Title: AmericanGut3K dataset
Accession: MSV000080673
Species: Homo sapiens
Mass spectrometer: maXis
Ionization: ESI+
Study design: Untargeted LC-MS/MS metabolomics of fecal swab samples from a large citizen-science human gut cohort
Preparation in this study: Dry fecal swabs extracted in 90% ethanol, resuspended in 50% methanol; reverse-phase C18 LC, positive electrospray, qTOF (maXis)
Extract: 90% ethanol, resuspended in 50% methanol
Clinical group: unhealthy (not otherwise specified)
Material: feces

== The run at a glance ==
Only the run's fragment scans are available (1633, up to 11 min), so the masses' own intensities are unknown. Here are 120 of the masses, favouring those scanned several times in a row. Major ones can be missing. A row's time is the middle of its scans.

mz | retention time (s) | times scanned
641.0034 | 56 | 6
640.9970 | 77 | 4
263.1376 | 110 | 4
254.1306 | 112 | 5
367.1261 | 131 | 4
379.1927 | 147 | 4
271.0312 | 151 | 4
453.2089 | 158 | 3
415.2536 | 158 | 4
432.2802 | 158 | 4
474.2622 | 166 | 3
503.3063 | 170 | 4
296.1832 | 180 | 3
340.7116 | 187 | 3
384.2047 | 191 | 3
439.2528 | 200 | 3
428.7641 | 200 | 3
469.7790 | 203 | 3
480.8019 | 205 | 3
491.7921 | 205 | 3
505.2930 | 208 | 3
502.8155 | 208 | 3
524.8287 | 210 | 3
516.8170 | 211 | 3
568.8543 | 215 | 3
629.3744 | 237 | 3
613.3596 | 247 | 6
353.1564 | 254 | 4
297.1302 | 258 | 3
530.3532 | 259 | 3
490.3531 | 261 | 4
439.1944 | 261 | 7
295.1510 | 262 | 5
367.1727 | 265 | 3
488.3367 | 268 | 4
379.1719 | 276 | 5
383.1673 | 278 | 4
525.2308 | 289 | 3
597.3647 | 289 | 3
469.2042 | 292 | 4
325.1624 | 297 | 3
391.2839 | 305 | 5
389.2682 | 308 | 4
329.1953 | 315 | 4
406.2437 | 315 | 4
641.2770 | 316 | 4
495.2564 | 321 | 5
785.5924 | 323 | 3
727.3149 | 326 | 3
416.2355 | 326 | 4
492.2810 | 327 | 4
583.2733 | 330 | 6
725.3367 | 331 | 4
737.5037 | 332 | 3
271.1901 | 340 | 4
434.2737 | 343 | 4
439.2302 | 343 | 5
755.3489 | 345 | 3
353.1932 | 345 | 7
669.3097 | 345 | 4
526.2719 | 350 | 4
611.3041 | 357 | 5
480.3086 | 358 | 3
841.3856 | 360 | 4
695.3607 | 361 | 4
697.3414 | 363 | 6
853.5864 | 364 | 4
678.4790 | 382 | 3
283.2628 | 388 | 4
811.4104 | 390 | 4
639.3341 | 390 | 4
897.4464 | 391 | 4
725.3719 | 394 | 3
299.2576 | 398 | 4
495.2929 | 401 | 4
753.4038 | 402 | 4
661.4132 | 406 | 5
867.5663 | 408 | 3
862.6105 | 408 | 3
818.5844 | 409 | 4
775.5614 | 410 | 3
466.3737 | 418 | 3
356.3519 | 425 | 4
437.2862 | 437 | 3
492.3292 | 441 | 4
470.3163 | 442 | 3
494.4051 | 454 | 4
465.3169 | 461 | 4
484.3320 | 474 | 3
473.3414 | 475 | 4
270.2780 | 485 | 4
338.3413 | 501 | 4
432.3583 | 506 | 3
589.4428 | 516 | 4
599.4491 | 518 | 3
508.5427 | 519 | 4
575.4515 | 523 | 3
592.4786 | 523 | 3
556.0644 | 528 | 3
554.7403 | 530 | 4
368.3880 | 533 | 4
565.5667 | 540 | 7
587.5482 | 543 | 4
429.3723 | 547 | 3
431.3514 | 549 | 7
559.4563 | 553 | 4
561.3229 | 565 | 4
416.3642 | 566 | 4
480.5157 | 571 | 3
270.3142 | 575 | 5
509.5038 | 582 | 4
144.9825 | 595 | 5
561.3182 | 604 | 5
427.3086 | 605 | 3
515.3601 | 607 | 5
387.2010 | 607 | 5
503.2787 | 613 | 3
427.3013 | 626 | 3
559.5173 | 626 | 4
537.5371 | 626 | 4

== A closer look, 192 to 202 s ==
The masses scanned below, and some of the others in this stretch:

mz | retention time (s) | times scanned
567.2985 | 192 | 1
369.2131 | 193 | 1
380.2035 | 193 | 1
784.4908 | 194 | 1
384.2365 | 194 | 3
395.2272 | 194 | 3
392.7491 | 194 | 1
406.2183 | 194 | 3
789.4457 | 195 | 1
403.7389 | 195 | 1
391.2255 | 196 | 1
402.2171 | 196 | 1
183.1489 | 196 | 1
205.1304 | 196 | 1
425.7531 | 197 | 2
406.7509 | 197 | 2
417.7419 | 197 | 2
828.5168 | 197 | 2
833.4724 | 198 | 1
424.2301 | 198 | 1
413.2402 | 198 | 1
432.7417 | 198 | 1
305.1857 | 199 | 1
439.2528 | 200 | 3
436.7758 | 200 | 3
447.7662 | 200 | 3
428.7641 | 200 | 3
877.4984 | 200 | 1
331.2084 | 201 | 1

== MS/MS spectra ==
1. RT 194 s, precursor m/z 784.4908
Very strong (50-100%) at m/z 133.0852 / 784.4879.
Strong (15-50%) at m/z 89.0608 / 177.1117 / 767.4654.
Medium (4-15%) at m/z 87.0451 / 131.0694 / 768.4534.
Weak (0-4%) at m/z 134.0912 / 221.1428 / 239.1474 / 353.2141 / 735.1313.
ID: [M+NH4]+ of C34H70O18, probably HO-PEG17-OH, OCCOCCOCCOCCOCCOCCOCCOCCOCCOCCOCCOCCOCCOCCOCCOCCOCCO. Class: Organooxygen compounds.
Annotated peaks: m/z 131.0694 C6H11O3+; m/z 133.0852 C6H13O3+ (piece *CCOCCOCCO); m/z 177.1117 C8H17O4+ (piece *CCOCCOCCOCCO); m/z 239.1474 C10H23O6+ (piece *OCCOCCOCCOCCOCCO); m/z 353.2141 C16H33O8+ (piece *CCOCCOCCOCCOCCOCCOCCOCCO); m/z 767.4654 C34H71O18+ loss of NH3; m/z 768.4534 C33H70NO18+ loss of CH4; m/z 784.4879 C34H74NO18+ precursor
Possible structures for C34H70O18 [M+NH4]+ (probability): 0.77 HO-PEG17-OH, OCCOCCOCCOCCOCCOCCOCCOCCOCCOCCOCCOCCOCCOCCOCCOCCOCCO; 0.23 not listed

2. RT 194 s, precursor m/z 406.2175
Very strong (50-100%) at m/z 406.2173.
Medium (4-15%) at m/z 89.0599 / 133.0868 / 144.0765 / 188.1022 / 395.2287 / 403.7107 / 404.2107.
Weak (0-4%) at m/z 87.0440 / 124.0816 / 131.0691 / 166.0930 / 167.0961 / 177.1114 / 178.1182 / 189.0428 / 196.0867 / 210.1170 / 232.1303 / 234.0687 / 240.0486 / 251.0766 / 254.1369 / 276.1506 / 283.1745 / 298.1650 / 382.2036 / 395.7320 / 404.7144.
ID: Probably not a sample metabolite as such: magnesium adduct ion, MgC16H35N4O4Cl+.

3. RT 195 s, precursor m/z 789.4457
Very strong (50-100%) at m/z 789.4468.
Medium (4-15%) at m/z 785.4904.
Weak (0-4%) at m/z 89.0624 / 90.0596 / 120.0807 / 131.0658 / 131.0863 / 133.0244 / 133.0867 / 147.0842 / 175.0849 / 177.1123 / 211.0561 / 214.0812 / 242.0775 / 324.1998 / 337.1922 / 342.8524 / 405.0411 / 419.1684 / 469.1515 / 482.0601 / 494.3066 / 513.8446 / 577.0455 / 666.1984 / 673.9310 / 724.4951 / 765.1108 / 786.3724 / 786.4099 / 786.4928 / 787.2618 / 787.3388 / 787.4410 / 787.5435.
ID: Elutes with scan 1, and the two masses fit one molecule, C34H70O18, as [M+NH4]+ there and [M+Na]+ here. Going by this scan only: By mass alone: 133.0867 C6H13O3+, 120.0807 C8H10N+. Commonly read as 133.0867 (polyethylene glycol unit), though other structures fit.

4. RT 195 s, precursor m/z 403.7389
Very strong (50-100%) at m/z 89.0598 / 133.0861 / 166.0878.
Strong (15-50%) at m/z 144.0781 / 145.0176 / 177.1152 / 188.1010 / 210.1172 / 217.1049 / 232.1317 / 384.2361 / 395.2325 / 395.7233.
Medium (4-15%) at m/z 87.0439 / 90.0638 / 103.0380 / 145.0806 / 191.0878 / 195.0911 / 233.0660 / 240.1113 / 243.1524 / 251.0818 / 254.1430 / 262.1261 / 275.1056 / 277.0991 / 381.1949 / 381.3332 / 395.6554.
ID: By mass alone: 133.0861 C6H13O3+, 103.0380 C4H7O3+, 89.0598 C4H9O2+, 87.0439 C4H7O2+. Commonly read as 133.0861 (polyethylene glycol unit), 89.0598 (polyethylene glycol unit), though other structures fit.

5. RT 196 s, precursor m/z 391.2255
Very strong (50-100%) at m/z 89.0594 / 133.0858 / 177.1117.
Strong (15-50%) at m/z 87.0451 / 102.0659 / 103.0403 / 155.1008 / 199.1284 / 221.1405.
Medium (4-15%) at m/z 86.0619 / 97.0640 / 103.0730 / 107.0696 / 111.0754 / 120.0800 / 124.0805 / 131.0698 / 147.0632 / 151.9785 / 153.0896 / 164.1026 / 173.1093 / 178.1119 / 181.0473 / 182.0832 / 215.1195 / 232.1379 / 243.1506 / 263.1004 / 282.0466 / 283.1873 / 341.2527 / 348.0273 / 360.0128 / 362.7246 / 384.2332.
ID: Probably not a sample metabolite as such: magnesium adduct ion, MgC14H36N2O7Na+.

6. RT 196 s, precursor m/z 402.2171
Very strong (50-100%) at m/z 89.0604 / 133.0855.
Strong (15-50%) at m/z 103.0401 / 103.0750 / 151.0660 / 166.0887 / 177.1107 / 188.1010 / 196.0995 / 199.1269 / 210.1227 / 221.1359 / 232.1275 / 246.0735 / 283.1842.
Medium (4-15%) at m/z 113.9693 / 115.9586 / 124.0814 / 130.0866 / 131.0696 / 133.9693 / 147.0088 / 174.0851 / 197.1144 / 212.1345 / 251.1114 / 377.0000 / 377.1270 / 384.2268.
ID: By mass alone: 130.0866 C6H12NO2+, 89.0604 C4H9O2+. Commonly read as 89.0604 (polyethylene glycol unit), though other structures fit.

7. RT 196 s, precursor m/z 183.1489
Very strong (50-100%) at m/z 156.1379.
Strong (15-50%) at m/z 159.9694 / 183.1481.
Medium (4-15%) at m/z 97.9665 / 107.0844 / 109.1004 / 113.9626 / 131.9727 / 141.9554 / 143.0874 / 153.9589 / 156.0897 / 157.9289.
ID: Ion C10H19N2O+, likely [M+H]+ of C10H18N2O; structure open.
Annotated peaks: m/z 107.0844 C8H11+ loss of C2H8N2O; m/z 109.1004 C8H13+ loss of C2H6N2O; m/z 156.1379 C9H18NO+ loss of HCN; m/z 183.1481 C10H19N2O+ precursor

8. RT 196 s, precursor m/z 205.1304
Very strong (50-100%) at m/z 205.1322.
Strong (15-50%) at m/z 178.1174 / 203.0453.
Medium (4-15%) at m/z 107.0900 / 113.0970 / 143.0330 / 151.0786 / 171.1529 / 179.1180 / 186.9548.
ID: Comes out with scan 7, and together they fit one molecule, C10H18N2O, as [M+H]+ there and [M+Na]+ here. That would make the ion C10H18N2NaO+.

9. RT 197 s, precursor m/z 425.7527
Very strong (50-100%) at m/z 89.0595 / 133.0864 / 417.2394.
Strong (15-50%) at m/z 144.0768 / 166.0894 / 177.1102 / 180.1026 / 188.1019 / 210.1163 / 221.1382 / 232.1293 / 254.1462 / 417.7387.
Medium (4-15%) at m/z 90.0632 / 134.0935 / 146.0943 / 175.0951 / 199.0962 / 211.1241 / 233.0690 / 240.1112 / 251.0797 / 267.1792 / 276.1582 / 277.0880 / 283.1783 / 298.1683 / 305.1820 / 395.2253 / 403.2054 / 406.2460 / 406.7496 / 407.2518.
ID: By mass alone: 133.0864 C6H13O3+, 89.0595 C4H9O2+. Commonly read as 133.0864 (polyethylene glycol unit), 89.0595 (polyethylene glycol unit), though other structures fit.

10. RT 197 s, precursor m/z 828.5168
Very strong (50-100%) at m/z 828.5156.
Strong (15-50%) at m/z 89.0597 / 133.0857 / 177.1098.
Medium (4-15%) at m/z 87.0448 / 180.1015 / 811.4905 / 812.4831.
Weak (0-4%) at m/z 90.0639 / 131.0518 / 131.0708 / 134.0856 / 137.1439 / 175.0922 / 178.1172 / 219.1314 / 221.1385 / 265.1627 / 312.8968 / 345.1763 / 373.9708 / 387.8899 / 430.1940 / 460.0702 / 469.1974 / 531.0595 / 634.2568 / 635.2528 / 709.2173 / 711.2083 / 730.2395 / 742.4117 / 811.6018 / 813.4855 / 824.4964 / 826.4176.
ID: [M+NH4]+ of C36H74O19; best candidate, uncertain: OCCOCCOCCOCCOCCOCCOCCOCCOCCOCCOCCOCCOCCOCCOCCOCCOCCOCCO. Class: Organooxygen compounds.
Annotated peaks: m/z 87.0448 C4H7O2+; m/z 89.0597 C4H9O2+; m/z 131.0708 C6H11O3+; m/z 133.0857 C6H13O3+; m/z 180.1015 C10H14NO2+; m/z 221.1385 C10H21O5+; m/z 265.1627 C12H25O6+; m/z 345.1763 C13H29O10+; m/z 811.4905 C36H75O19+ loss of NH3; m/z 812.4831 C35H74NO19+ loss of CH4; m/z 828.5156 C36H78NO19+ precursor
Possible structures for C36H74O19 [M+NH4]+ (probability): 0.62 OCCOCCOCCOCCOCCOCCOCCOCCOCCOCCOCCOCCOCCOCCOCCOCCOCCOCCO; 0.38 not listed

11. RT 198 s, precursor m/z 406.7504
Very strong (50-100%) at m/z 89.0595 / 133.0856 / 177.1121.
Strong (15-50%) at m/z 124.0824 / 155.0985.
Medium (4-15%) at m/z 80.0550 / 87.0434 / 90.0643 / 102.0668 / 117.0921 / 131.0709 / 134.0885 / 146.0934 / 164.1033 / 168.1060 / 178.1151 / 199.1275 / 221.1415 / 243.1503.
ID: By mass alone: 131.0709 C6H11O3+, 89.0595 C4H9O2+, 87.0434 C4H7O2+. Commonly read as 89.0595 (polyethylene glycol unit), though other structures fit.

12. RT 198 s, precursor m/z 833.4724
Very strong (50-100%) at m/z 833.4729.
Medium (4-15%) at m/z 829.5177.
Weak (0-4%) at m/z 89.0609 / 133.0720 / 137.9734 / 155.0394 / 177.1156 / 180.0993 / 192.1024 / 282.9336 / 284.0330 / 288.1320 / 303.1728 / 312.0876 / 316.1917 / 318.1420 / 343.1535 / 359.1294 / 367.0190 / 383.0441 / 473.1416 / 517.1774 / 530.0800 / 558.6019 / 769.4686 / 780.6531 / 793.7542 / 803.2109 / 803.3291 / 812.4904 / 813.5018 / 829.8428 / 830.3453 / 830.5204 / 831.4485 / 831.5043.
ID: Appears at about the same time as scan 10, and the two masses fit one molecule, C36H74O19, as [M+NH4]+ there and [M+Na]+ here. The ion is then C36H74NaO19+.

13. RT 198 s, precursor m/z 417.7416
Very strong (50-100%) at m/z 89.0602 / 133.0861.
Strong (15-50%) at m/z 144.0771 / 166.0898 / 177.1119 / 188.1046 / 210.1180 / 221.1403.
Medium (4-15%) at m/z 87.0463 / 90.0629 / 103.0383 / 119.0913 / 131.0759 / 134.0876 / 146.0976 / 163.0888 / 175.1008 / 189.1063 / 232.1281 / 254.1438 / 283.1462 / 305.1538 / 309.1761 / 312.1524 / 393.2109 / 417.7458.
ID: By mass alone: 133.0861 C6H13O3+, 103.0383 C4H7O3+, 89.0602 C4H9O2+. Commonly read as 133.0861 (polyethylene glycol unit), 89.0602 (polyethylene glycol unit), though other structures fit.

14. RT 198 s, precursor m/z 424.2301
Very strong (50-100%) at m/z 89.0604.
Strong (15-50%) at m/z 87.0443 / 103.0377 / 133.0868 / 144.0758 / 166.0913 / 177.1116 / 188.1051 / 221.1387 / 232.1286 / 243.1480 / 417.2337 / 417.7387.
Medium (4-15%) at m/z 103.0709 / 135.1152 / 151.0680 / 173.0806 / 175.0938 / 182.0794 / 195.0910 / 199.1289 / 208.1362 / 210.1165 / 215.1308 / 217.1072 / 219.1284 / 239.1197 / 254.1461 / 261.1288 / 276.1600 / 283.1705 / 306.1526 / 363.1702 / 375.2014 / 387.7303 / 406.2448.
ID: By mass alone: 144.0758 C5H10N3O2+, 89.0604 C4H9O2+, 87.0443 C4H7O2+. Commonly read as 89.0604 (polyethylene glycol unit), though other structures fit.

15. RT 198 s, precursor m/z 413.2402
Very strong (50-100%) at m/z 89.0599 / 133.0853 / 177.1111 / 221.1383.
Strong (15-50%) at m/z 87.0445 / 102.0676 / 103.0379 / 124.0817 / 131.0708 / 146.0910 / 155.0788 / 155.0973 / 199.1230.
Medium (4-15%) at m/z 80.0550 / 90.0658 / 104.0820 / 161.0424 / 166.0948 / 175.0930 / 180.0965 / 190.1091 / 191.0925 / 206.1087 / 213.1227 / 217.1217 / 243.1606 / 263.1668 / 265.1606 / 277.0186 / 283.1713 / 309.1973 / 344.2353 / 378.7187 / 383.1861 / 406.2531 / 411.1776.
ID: Probably not a sample metabolite as such: magnesium adduct ion, MgC15H39N3O6S+.

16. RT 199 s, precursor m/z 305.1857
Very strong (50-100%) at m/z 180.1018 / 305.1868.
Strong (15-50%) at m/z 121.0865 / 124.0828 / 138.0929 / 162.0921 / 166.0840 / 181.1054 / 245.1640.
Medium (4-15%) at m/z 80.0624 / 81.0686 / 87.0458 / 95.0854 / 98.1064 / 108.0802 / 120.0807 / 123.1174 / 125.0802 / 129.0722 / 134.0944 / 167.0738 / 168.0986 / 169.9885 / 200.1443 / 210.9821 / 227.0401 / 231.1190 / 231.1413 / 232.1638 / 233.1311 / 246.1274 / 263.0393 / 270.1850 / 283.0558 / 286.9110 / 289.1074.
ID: Ion C17H25N2O3+, likely [M+H]+ of C17H24N2O3; structure open.

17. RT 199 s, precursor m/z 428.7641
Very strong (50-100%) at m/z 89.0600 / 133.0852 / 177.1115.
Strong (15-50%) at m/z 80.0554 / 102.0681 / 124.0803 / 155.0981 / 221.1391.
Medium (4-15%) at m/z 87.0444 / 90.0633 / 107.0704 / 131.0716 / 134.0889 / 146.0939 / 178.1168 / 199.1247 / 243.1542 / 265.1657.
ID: By mass alone: 89.0600 C4H9O2+, 87.0444 C4H7O2+. Commonly read as 89.0600 (polyethylene glycol unit), though other structures fit.

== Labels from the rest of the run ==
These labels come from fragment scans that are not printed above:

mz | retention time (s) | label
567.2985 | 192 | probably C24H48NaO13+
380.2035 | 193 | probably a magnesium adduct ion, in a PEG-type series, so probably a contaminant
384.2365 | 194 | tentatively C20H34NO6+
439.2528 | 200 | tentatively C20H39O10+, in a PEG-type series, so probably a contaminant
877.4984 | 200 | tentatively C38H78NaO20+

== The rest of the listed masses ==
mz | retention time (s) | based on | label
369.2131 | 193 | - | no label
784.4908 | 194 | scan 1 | likely HO-PEG17-OH, C34H70O18 [M+NH4]+, usually a lab contaminant
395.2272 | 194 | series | probably an ethoxylated polymer, one of a series with steps of C2H4O
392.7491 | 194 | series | probably an ethoxylated polymer, one of a series with steps of C2H4O
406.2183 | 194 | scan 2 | probably a magnesium adduct ion
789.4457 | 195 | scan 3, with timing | probably [M+Na]+ of the molecule that gives 784.4908 (likely HO-PEG17-OH), usually a lab contaminant
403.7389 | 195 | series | probably an ethoxylated polymer, one of a series with steps of C2H4O
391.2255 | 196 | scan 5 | probably a magnesium adduct ion
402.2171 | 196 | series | probably an ethoxylated polymer, one of a series with steps of C2H4O
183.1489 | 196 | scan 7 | probably C10H18N2O [M+H]+
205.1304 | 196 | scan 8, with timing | probably [M+Na]+ of the molecule that gives 183.1489 (C10H18N2O)
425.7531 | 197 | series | probably an ethoxylated polymer, one of a series with steps of C2H4O
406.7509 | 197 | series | probably an ethoxylated polymer, one of a series with steps of C2H4O
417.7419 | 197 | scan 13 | no label
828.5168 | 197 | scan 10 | tentatively OCCOCCOCCOCCOCCOCCOCCOCCOCCOCCOCCOCCOCCOCCOCCOCCOCCOCCO, C36H74O19 [M+NH4]+, usually a lab contaminant
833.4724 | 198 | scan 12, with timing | probably [M+Na]+ of the molecule that gives 828.5168 (C36H74O19), usually a lab contaminant
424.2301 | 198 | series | probably an ethoxylated polymer, one of a series with steps of C2H4O
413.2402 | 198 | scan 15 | probably a magnesium adduct ion
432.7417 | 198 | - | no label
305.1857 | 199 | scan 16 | probably C17H24N2O3 [M+H]+
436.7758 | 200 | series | probably an ethoxylated polymer, one of a series with steps of C2H4O
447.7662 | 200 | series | probably an ethoxylated polymer, one of a series with steps of C2H4O
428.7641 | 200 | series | probably an ethoxylated polymer, one of a series with steps of C2H4O
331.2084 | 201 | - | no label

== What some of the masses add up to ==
- At 194 s, 2 masses probably come from one molecule, likely HO-PEG17-OH (C34H70O18), usually a lab contaminant: 784.4908 [M+NH4]+ and 789.4457 [M+Na]+.
- At 196 s, 2 masses probably come from one molecule, C10H18N2O: 183.1489 [M+H]+ and 205.1304 [M+Na]+.
- At 197 s, 2 masses probably come from one molecule, tentatively OCCOCCOCCOCCOCCOCCOCCOCCOCCOCCOCCOCCOCCOCCOCCOCCOCCOCCO (C36H74O19), usually a lab contaminant: 828.5168 [M+NH4]+ and 833.4724 [M+Na]+.